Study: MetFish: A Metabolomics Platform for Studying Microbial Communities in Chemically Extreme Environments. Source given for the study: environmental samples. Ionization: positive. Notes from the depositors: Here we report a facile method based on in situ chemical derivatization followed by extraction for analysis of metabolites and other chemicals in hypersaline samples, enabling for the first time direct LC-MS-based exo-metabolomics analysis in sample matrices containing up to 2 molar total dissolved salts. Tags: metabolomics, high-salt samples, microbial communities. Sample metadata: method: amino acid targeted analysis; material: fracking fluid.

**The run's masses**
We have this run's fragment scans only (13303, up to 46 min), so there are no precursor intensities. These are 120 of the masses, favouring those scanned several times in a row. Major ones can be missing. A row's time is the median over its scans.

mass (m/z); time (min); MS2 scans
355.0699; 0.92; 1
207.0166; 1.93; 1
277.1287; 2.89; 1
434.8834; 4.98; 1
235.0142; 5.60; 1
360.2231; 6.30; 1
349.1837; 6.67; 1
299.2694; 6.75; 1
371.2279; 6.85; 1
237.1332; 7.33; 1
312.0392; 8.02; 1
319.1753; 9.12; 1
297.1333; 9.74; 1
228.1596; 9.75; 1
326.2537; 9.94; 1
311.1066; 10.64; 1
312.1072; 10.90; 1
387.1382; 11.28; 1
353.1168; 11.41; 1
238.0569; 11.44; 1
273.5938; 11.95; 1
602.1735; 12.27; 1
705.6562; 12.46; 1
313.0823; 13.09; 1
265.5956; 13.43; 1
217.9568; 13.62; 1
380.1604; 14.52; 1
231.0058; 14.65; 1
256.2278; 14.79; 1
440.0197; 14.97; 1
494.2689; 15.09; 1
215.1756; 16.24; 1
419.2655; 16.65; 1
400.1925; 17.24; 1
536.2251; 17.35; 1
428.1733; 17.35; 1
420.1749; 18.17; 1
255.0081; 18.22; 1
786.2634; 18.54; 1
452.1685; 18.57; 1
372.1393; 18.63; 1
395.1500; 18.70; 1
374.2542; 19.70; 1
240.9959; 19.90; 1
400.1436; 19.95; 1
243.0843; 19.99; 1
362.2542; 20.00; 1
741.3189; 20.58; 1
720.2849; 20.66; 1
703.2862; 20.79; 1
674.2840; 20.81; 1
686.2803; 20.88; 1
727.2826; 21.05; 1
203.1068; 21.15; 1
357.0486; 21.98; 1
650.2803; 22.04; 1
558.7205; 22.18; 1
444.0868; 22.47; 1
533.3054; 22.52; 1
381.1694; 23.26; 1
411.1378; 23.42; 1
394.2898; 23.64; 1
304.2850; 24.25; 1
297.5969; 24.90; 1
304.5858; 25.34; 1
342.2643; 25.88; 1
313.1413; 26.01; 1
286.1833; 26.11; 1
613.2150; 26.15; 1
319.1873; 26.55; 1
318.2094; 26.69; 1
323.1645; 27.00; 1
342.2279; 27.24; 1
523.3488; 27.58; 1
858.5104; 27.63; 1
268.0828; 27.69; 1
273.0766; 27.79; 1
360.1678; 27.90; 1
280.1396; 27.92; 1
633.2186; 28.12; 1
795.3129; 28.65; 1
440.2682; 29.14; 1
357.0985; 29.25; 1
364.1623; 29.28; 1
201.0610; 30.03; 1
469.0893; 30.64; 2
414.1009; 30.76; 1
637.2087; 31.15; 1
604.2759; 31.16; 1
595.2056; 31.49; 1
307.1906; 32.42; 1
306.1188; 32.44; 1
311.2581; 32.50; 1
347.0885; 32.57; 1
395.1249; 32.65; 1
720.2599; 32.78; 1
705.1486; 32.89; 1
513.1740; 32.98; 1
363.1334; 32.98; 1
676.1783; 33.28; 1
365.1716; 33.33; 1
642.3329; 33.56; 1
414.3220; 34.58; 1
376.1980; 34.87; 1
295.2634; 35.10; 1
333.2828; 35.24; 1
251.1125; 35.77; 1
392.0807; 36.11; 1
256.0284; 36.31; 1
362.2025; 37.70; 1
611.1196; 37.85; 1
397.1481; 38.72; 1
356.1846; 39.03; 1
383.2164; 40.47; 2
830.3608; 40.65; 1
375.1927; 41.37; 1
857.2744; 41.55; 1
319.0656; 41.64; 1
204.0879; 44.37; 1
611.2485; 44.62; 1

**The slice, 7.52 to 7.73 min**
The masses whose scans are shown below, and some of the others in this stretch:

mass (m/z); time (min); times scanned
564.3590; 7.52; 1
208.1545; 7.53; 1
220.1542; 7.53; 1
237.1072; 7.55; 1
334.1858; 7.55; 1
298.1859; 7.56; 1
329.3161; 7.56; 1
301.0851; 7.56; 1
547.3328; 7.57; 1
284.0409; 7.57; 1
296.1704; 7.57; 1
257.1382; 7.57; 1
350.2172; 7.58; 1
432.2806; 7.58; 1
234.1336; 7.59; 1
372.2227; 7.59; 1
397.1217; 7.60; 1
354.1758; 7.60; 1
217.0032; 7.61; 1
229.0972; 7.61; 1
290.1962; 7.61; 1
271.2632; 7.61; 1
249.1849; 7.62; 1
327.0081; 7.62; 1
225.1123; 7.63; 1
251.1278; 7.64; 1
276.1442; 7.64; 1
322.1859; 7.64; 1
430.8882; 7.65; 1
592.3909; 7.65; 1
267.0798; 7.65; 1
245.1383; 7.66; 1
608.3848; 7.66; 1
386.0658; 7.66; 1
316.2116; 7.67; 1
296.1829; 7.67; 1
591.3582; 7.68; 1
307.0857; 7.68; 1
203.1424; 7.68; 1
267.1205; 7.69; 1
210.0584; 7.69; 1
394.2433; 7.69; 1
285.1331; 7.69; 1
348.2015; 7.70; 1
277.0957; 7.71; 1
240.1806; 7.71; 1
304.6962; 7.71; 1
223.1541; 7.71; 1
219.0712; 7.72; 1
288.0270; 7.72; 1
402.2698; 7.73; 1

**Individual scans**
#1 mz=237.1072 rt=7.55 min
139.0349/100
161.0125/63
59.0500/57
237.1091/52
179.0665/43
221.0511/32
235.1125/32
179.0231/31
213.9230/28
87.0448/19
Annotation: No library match. Formula: undetermined. Fragments with one fitting formula: 87.0448 C4H7O2+, 59.0500 C3H7O+.

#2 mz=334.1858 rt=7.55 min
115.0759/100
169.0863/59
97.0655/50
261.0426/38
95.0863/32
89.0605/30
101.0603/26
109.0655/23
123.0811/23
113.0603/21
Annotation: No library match. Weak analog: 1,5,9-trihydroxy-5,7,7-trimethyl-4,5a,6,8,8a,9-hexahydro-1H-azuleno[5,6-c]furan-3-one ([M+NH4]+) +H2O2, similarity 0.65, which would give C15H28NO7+. Candidate ion formulas, none certain: C15H28NO7+ 0.64. If C15H28NO7+: fragment formulas: 169.0863 C9H13O3+, 123.0811 C8H11O+, 115.0759 C6H11O2+, 113.0603 C6H9O2+, 109.0655 C7H9O+, 101.0603 C5H9O2+, 97.0655 C6H9O+, 95.0863 C7H11+, 89.0605 C4H9O2+.

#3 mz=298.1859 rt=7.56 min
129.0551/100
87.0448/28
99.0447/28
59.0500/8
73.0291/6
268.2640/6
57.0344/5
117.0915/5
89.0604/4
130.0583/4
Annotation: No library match. Candidate ion formulas, none certain: C12H28NO7+ 0.76. Top candidate: [M+NH4]+ of C12H24O7. If C12H28NO7+: fragment formulas: 129.0551 C6H9O3+, 117.0915 C6H13O2+, 99.0447 C5H7O2+, 89.0604 C4H9O2+, 87.0448 C4H7O2+, 73.0291 C3H5O2+, 59.0500 C3H7O+, 57.0344 C3H5O+.

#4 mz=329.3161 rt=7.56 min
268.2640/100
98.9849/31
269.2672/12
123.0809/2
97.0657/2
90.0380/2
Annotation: [M+H]+ of C19H40N2O2; a weak lead is N,N-dimethyl-3-(tetradecanoylamino)propan-1-amine oxide, CCCCCCCCCCCCCC(=O)NCCC[N+](C)(C)[O-] or something close to it. Estimated probability 0.56. Likely class: Fatty Acyls.
Annotated peaks: 268.2640 C17H34NO+ (loss of C2H7NO)

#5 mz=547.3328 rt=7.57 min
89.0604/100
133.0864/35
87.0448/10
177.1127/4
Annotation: Likely dodecaethylene glycol, OCCOCCOCCOCCOCCOCCOCCOCCOCCOCCOCCOCCO (C24H50O13, [M+H]+). Estimated probability 0.84. Likely class: Organooxygen compounds.
Possible structures for C24H50O13 [M+H]+ (probability): 0.84 dodecaethylene glycol, OCCOCCOCCOCCOCCOCCOCCOCCOCCOCCOCCOCCO; 0.16 not listed
Annotated peaks: 87.0448 C4H7O2+; 89.0604 C4H9O2+ (piece *CCOCCO); 133.0864 C6H13O3+ (piece *CCOCCOCCO)

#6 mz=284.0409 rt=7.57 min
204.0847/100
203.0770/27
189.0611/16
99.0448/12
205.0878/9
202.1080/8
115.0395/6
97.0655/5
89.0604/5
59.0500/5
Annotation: Tentative composition C12H14NO3S2+. Estimated probability 0.64.
Possible structures for C12H13NO3S2 [M+H]+ (probability): 0.17 CN(C)c1cccc2c(SS(=O)(=O)O)cccc12 (in silico); 0.83 not listed
Annotated peaks: 59.0500 C3H7O+; 97.0655 C6H9O+; 99.0448 C5H7O2+; 115.0395 C5H7O3+; 189.0611 C11H11NS+•; 203.0770 C12H13NS+•; 204.0847 C12H14NS+ (loss of SO3)

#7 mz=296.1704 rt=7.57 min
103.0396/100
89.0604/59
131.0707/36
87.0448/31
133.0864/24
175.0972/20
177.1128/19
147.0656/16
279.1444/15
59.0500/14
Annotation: Likely formula C12H22O7 ([M+NH4]+, ion C12H26NO7+). Estimated probability 0.93.
Possible structures for C12H22O7 [M+NH4]+ (probability): 0.49 1,4,7,10,13,16-hexaoxacyclooctadecan-2-one, O=C1COCCOCCOCCOCCOCCO1; 0.51 not listed
Annotated peaks: 59.0500 C3H7O+; 87.0448 C4H7O2+; 89.0604 C4H9O2+; 103.0396 C4H7O3+; 131.0707 C6H11O3+; 133.0864 C6H13O3+; 147.0656 C6H11O4+; 175.0972 C8H15O4+; 177.1128 C8H17O4+; 279.1444 C12H23O7+ (loss of NH3)

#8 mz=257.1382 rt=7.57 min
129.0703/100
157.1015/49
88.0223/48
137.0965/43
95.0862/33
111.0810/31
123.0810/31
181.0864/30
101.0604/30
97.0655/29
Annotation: Tentative composition C13H21O5+. Estimated probability 0.78.
Annotated peaks: 95.0862 C7H11+; 97.0655 C6H9O+; 101.0604 C5H9O2+; 111.0810 C7H11O+; 123.0810 C8H11O+; 129.0703 C10H9+; 137.0965 C9H13O+; 157.1015 C12H13+; 181.0864 C10H13O3+ (loss of C3H8O2)

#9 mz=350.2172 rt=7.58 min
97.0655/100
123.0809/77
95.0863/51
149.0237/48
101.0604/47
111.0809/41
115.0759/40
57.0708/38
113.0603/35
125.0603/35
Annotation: Likely formula C16H28O7 ([M+NH4]+, ion C16H32NO7+). Estimated probability 0.91.
Annotated peaks: 57.0708 C4H9+; 95.0863 C7H11+; 97.0655 C6H9O+; 101.0604 C5H9O2+; 111.0809 C7H11O+; 113.0603 C6H9O2+; 115.0759 C6H11O2+; 123.0809 C8H11O+; 125.0603 C7H9O2+; 149.0237 C8H5O3+

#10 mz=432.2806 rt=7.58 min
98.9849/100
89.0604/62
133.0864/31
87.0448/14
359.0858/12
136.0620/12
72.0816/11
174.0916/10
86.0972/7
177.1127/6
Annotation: Composition C18H42NO10+; not identified further. Estimated probability 0.93.
Annotated peaks: 87.0448 C4H7O2+; 89.0604 C4H9O2+; 133.0864 C6H13O3+; 177.1127 C8H17O4+

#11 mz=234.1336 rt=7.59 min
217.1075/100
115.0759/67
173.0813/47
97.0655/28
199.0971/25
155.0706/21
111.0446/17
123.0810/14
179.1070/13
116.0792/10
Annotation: Composition C10H20NO5+; not identified further. Estimated probability 0.99.
Annotated peaks: 97.0655 C6H9O+; 111.0446 C6H7O2+; 115.0759 C6H11O2+; 123.0810 C8H11O+; 155.0706 C8H11O3+; 173.0813 C8H13O4+ (loss of C2H7NO); 199.0971 C10H15O4+ (loss of H2O + NH3); 217.1075 C10H17O5+ (loss of NH3)

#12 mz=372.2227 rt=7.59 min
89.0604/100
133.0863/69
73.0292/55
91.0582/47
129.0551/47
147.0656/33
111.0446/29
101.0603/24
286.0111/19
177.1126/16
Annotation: Likely formula C15H30O9 ([M+NH4]+, ion C15H34NO9+). Estimated probability 0.79.
Possible structures for C15H30O9 [M+NH4]+ (probability): 0.25 O=C(O)CCOCCOCCOCCOCCOCCOCCO; 0.10 O=COCCOCCOCCOCCOCCOCCOCCO (in silico); 0.65 not listed
Annotated peaks: 73.0292 C3H5O2+; 89.0604 C4H9O2+; 101.0603 C5H9O2+; 111.0446 C6H7O2+; 129.0551 C6H9O3+; 133.0863 C6H13O3+; 147.0656 C6H11O4+; 177.1126 C8H17O4+

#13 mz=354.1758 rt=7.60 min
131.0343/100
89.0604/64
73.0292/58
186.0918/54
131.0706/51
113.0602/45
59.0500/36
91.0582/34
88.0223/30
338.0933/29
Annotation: Tentative composition C14H28NO9+. The call may need more than this one scan. Estimated probability 0.60.
Annotated peaks: 59.0500 C3H7O+; 73.0292 C3H5O2+; 89.0604 C4H9O2+; 113.0602 C6H9O2+; 131.0343 C5H7O4+; 131.0706 C6H11O3+; 186.0918 C12H12NO+

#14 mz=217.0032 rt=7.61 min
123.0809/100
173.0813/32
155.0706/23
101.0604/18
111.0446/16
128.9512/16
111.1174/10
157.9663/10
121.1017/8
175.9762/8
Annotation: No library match. Formula: undetermined.

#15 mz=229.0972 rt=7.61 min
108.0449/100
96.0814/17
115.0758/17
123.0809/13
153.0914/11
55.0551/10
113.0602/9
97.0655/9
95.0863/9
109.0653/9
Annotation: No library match. Candidate ion formulas, none certain: C13H13N2O2+ 0.77. If C13H13N2O2+: assigned ions: 113.0602 C6H9O2+, 109.0653 C7H9O+, 108.0449 C6H6NO+, 97.0655 C6H9O+, 55.0551 C4H7+.

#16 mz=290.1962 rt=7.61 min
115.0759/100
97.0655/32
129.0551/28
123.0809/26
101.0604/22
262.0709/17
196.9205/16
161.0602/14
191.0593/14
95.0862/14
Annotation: Tentative composition C14H28NO5+. Estimated probability 0.81.
Annotated peaks: 95.0862 C7H11+; 97.0655 C6H9O+; 101.0604 C5H9O2+; 115.0759 C6H11O2+; 123.0809 C8H11O+; 129.0551 C6H9O3+

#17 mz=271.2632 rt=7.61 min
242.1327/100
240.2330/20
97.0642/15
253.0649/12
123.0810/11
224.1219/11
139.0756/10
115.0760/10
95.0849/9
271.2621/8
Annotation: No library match. Formula: undetermined. Fragments with one fitting formula: 115.0760 C6H11O2+.

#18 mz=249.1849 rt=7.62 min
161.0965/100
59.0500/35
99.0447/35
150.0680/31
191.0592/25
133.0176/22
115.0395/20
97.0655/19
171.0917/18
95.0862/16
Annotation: Tentative composition C16H25O2+. Estimated probability 0.85.
Annotated peaks: 59.0500 C3H7O+; 95.0862 C7H11+; 97.0655 C6H9O+; 99.0447 C5H7O2+; 150.0680 C9H10O2+•; 161.0965 C11H13O+ (loss of C5H12O)

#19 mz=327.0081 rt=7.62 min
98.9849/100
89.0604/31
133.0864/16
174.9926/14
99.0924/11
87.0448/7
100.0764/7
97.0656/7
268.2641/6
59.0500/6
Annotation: Likely formula C9H18Cl3O4P ([M+H]+, ion C9H19Cl3O4P+).

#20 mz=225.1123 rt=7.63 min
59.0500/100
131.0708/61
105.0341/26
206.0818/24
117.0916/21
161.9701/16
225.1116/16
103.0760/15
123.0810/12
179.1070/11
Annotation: Composition C12H17O4+; not identified further. Estimated probability 0.99.
Annotated peaks: 59.0500 C3H7O+; 103.0760 C5H11O2+; 105.0341 C7H5O+; 117.0916 C6H13O2+; 123.0810 C8H11O+; 131.0708 C6H11O3+ (loss of C6H6O); 179.1070 C11H15O2+ (loss of CH2O2); 225.1116 C12H17O4+ (precursor)

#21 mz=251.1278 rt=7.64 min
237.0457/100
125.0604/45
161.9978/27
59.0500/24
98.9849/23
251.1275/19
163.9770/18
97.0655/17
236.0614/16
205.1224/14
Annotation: Composition C14H19O4+; not identified further.

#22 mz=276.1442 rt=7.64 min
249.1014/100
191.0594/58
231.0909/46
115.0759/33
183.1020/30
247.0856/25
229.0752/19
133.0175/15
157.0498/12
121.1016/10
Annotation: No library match. Formula: undetermined. Fragments with one fitting formula: 115.0759 C6H11O2+.

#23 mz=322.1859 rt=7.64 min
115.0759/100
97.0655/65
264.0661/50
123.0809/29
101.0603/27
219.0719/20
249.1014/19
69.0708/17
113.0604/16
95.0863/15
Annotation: Tentative composition C14H28NO7+. The call may need more than this one scan. Estimated probability 0.50.
Annotated peaks: 69.0708 C5H9+; 95.0863 C7H11+; 97.0655 C6H9O+; 101.0603 C5H9O2+; 113.0604 C6H9O2+; 115.0759 C6H11O2+; 123.0809 C8H11O+

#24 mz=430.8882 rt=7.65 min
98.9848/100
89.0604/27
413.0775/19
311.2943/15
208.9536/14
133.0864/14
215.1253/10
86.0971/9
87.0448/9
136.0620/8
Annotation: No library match. Formula: undetermined. Fragments with one fitting formula: 133.0864 C6H13O3+, 89.0604 C4H9O2+, 87.0448 C4H7O2+, 86.0971 C5H12N+.

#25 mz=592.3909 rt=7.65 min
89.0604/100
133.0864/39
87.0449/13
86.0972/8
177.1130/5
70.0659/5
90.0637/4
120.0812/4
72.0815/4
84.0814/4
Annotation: Likely formula C26H54O13 ([M+NH4]+, ion C26H58NO13+). Estimated probability 0.80. Likely class: Organooxygen compounds.
Possible structures for C26H54O13 [M+NH4]+ (probability): 0.16 CCOCCOCCOCCOCCOCCOCCOCCOCCOCCOCCOCCOCCO; 0.09 OCCOCCOCCOCCOCCOCCCCOCCOCCOCCOCCOCCOCCO; 0.75 not listed
Annotated peaks: 87.0449 C4H7O2+; 89.0604 C4H9O2+; 133.0864 C6H13O3+; 177.1130 C8H17O4+

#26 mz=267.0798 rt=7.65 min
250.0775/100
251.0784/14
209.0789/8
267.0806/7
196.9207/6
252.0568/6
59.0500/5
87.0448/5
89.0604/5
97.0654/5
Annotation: Likely formula C12H14N2O3S ([M+H]+, ion C12H15N2O3S+). Estimated probability 0.84.
Annotated peaks: 59.0500 C3H7O+; 87.0448 C4H7O2+; 97.0654 C6H9O+; 250.0775 C12H14N2O2S+•; 267.0806 C12H15N2O3S+ (precursor)

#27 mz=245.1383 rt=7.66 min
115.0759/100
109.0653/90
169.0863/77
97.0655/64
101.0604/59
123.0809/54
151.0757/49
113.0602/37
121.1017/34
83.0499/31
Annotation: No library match. Formula: undetermined. Fragments with one fitting formula: 123.0809 C8H11O+, 121.1017 C9H13+, 115.0759 C6H11O2+, 113.0602 C6H9O2+, 109.0653 C7H9O+, 101.0604 C5H9O2+, 97.0655 C6H9O+, 83.0499 C5H7O+.

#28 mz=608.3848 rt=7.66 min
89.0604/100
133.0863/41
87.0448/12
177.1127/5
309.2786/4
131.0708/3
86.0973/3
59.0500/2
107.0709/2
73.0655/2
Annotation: Tentative: HO-PEG13-OH (C26H54O14, [M+NH4]+), OCCOCCOCCOCCOCCOCCOCCOCCOCCOCCOCCOCCOCCO, or a close isomer.
Annotated peaks: 73.0655 C4H9O+; 87.0448 C4H7O2+; 89.0604 C4H9O2+; 133.0863 C6H13O3+; 177.1127 C8H17O4+

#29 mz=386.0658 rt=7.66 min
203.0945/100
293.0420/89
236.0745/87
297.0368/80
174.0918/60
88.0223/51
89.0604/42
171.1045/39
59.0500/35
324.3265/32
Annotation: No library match. Candidate ion formulas, none certain: C14H16N3O8S+ 0.82. Top candidate: [M+H]+ of C14H15N3O8S. If C14H16N3O8S+: peaks explained: 297.0368 C11H9N2O8+, 293.0420 C12H9N2O7+, 236.0745 C12H14NO2S+, 89.0604 C4H9O2+, 88.0223 C3H6NS+, 59.0500 C3H7O+.

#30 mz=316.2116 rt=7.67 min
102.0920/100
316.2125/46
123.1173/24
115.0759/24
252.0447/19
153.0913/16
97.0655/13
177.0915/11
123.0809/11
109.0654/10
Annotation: Tentative composition C16H30NO5+. The call may need more than this one scan. Estimated probability 0.65.
Annotated peaks: 97.0655 C6H9O+; 102.0920 C5H12NO+; 109.0654 C7H9O+; 115.0759 C6H11O2+; 123.0809 C8H11O+; 123.1173 C9H15+; 153.0913 C9H13O2+; 316.2125 C16H30NO5+ (precursor)

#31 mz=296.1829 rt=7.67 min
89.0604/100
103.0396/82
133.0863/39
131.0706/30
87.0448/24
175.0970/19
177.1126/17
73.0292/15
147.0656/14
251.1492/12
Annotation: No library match. Formula: undetermined. Fragments with one fitting formula: 103.0396 C4H7O3+, 89.0604 C4H9O2+, 87.0448 C4H7O2+, 73.0292 C3H5O2+.

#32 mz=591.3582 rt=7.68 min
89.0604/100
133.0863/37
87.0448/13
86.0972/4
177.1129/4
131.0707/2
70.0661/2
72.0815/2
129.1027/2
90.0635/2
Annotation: Elutes with scan 28, and the two masses fit one molecule, C26H54O14, as [M+NH4]+ there and [M+H]+ here. Tentative: HO-PEG13-OH (C26H54O14, [M+H]+), O(CCOCCOCCO)CCOCCOCCOCCOCCOCCOCCOCCOCCOCCO, or a close isomer.
Annotated peaks: 87.0448 C4H7O2+; 89.0604 C4H9O2+; 131.0707 C6H11O3+; 133.0863 C6H13O3+; 177.1129 C8H17O4+

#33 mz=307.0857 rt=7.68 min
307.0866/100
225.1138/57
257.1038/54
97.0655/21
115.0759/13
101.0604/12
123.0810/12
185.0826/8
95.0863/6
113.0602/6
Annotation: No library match. Candidate ion formulas, none certain: C13H15N4O3S+ 0.19; C12H19O7S+ 0.14. Fragments with one fitting formula: 123.0810 C8H11O+, 115.0759 C6H11O2+, 113.0602 C6H9O2+, 101.0604 C5H9O2+, 97.0655 C6H9O+, 95.0863 C7H11+.

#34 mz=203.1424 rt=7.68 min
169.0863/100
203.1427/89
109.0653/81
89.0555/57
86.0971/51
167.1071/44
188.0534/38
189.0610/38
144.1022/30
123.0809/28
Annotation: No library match. Formula: undetermined. Fragments with one fitting formula: 123.0809 C8H11O+, 109.0653 C7H9O+.

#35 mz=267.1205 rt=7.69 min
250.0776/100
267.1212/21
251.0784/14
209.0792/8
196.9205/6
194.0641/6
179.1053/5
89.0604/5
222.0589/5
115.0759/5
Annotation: Composition C12H20NaO5+; not identified further. Another ion of the same compound would help confirm this. Some main peaks are unassigned, so the spectrum may be mixed.

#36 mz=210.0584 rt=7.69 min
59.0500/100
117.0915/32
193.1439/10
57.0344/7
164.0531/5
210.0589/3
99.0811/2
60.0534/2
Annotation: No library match. Formula: undetermined. Fragments with one fitting formula: 59.0500 C3H7O+, 57.0344 C3H5O+.

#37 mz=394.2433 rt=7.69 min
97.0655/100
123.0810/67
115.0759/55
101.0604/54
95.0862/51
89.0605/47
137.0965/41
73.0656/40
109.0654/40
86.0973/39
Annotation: Composition C18H36NO8+; not identified further. Estimated probability 0.99.
Annotated peaks: 73.0656 C4H9O+; 89.0605 C4H9O2+; 95.0862 C7H11+; 97.0655 C6H9O+; 101.0604 C5H9O2+; 109.0654 C7H9O+; 115.0759 C6H11O2+; 123.0810 C8H11O+; 137.0965 C9H13O+

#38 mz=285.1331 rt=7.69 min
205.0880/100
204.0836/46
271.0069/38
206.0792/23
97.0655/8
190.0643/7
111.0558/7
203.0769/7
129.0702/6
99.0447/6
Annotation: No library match. Formula: undetermined. Fragments with one fitting formula: 129.0702 C10H9+, 111.0558 C5H7N2O+, 99.0447 C5H7O2+, 97.0655 C6H9O+.

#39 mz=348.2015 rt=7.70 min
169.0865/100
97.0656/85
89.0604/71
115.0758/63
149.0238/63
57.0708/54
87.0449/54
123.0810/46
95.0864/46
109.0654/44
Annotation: Tentative composition C16H30NO7+. Estimated probability 0.57.
Annotated peaks: 57.0708 C4H9+; 87.0449 C4H7O2+; 89.0604 C4H9O2+; 95.0864 C7H11+; 97.0656 C6H9O+; 109.0654 C7H9O+; 115.0758 C6H11O2+; 123.0810 C8H11O+; 149.0238 C8H5O3+; 169.0865 C9H13O3+

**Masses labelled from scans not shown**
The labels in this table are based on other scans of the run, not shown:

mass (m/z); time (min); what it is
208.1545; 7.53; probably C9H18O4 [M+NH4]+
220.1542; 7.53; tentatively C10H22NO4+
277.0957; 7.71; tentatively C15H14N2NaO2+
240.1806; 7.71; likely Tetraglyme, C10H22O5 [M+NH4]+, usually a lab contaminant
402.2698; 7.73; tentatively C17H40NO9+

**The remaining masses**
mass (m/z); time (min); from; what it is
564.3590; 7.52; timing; probably [M+NH4]+ of the molecule that gives 547.3328 (likely dodecaethylene glycol), usually a lab contaminant
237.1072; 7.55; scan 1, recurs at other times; unlabelled (perhaps background, or a peak's tail)
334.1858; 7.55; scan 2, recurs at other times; unlabelled (perhaps background, or a peak's tail)
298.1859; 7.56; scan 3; unlabelled
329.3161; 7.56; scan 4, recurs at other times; tentatively N,N-dimethyl-3-(tetradecanoylamino)propan-1-amine oxide or an isomer, C19H40N2O2 [M+H]+, usually a lab contaminant (perhaps background, or a peak's tail)
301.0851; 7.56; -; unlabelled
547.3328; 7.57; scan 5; likely dodecaethylene glycol, C24H50O13 [M+H]+, usually a lab contaminant
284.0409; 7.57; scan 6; tentatively C12H14NO3S2+
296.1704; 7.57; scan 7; probably C12H22O7 [M+NH4]+
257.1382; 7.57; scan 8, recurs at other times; tentatively C13H21O5+ (perhaps background, or a peak's tail)
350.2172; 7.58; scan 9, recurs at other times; probably C16H28O7 [M+NH4]+ (perhaps background, or a peak's tail)
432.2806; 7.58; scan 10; C18H42NO10+
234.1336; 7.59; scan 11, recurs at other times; C10H20NO5+ (perhaps background, or a peak's tail)
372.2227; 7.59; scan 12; probably C15H30O9 [M+NH4]+
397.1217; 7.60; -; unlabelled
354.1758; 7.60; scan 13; tentatively C14H28NO9+
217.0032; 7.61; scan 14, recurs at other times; unlabelled (perhaps background, or a peak's tail)
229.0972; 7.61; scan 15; unlabelled
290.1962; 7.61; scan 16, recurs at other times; tentatively C14H28NO5+ (perhaps background, or a peak's tail)
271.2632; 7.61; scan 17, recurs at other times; unlabelled (perhaps background, or a peak's tail)
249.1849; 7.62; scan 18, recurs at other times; tentatively C16H25O2+ (perhaps background, or a peak's tail)
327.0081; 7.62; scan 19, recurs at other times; probably C9H18Cl3O4P [M+H]+ (perhaps background, or a peak's tail)
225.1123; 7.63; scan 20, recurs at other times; C12H17O4+ (perhaps background, or a peak's tail)
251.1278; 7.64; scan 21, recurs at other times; probably C14H19O4+ (perhaps background, or a peak's tail)
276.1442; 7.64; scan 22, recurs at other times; unlabelled (perhaps background, or a peak's tail)
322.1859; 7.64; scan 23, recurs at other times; tentatively C14H28NO7+ (perhaps background, or a peak's tail)
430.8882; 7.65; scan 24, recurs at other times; unlabelled (perhaps background, or a peak's tail)
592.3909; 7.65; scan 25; probably C26H54O13 [M+NH4]+
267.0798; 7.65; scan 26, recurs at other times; probably C12H14N2O3S [M+H]+ (perhaps background, or a peak's tail)
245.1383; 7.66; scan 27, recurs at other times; unlabelled (perhaps background, or a peak's tail)
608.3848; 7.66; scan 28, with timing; probably [M+NH4]+ of the molecule that gives 591.3582 (tentatively HO-PEG13-OH or an isomer), usually a lab contaminant
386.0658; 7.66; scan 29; unlabelled
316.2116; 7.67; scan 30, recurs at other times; tentatively C16H30NO5+ (perhaps background, or a peak's tail)
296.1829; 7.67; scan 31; unlabelled
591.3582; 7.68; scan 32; tentatively HO-PEG13-OH or an isomer, C26H54O14 [M+H]+, usually a lab contaminant
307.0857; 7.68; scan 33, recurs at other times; unlabelled (perhaps background, or a peak's tail)
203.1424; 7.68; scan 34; unlabelled
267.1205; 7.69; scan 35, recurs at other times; probably C12H20NaO5+ (the spectrum may be mixed) (perhaps background, or a peak's tail)
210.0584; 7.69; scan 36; unlabelled
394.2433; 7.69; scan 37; C18H36NO8+
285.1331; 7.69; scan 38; unlabelled
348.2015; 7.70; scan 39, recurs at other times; tentatively C16H30NO7+ (perhaps background, or a peak's tail)
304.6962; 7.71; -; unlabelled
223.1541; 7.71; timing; probably [M+H]+ of the molecule that gives 240.1806 (likely Tetraglyme), usually a lab contaminant
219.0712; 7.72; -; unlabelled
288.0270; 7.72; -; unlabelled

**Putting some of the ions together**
- At 7.57 min, 2 masses probably come from one molecule, likely dodecaethylene glycol (C24H50O13), usually a lab contaminant: 547.3328 [M+H]+ and 564.3590 [M+NH4]+.
- At 7.68 min, 2 masses probably come from one molecule, tentatively HO-PEG13-OH or an isomer (C26H54O14), usually a lab contaminant: 591.3582 [M+H]+ and 608.3848 [M+NH4]+.
- At 7.71 min, 2 masses probably come from one molecule, likely Tetraglyme (C10H22O5), usually a lab contaminant: 240.1806 [M+NH4]+ and 223.1541 [M+H]+.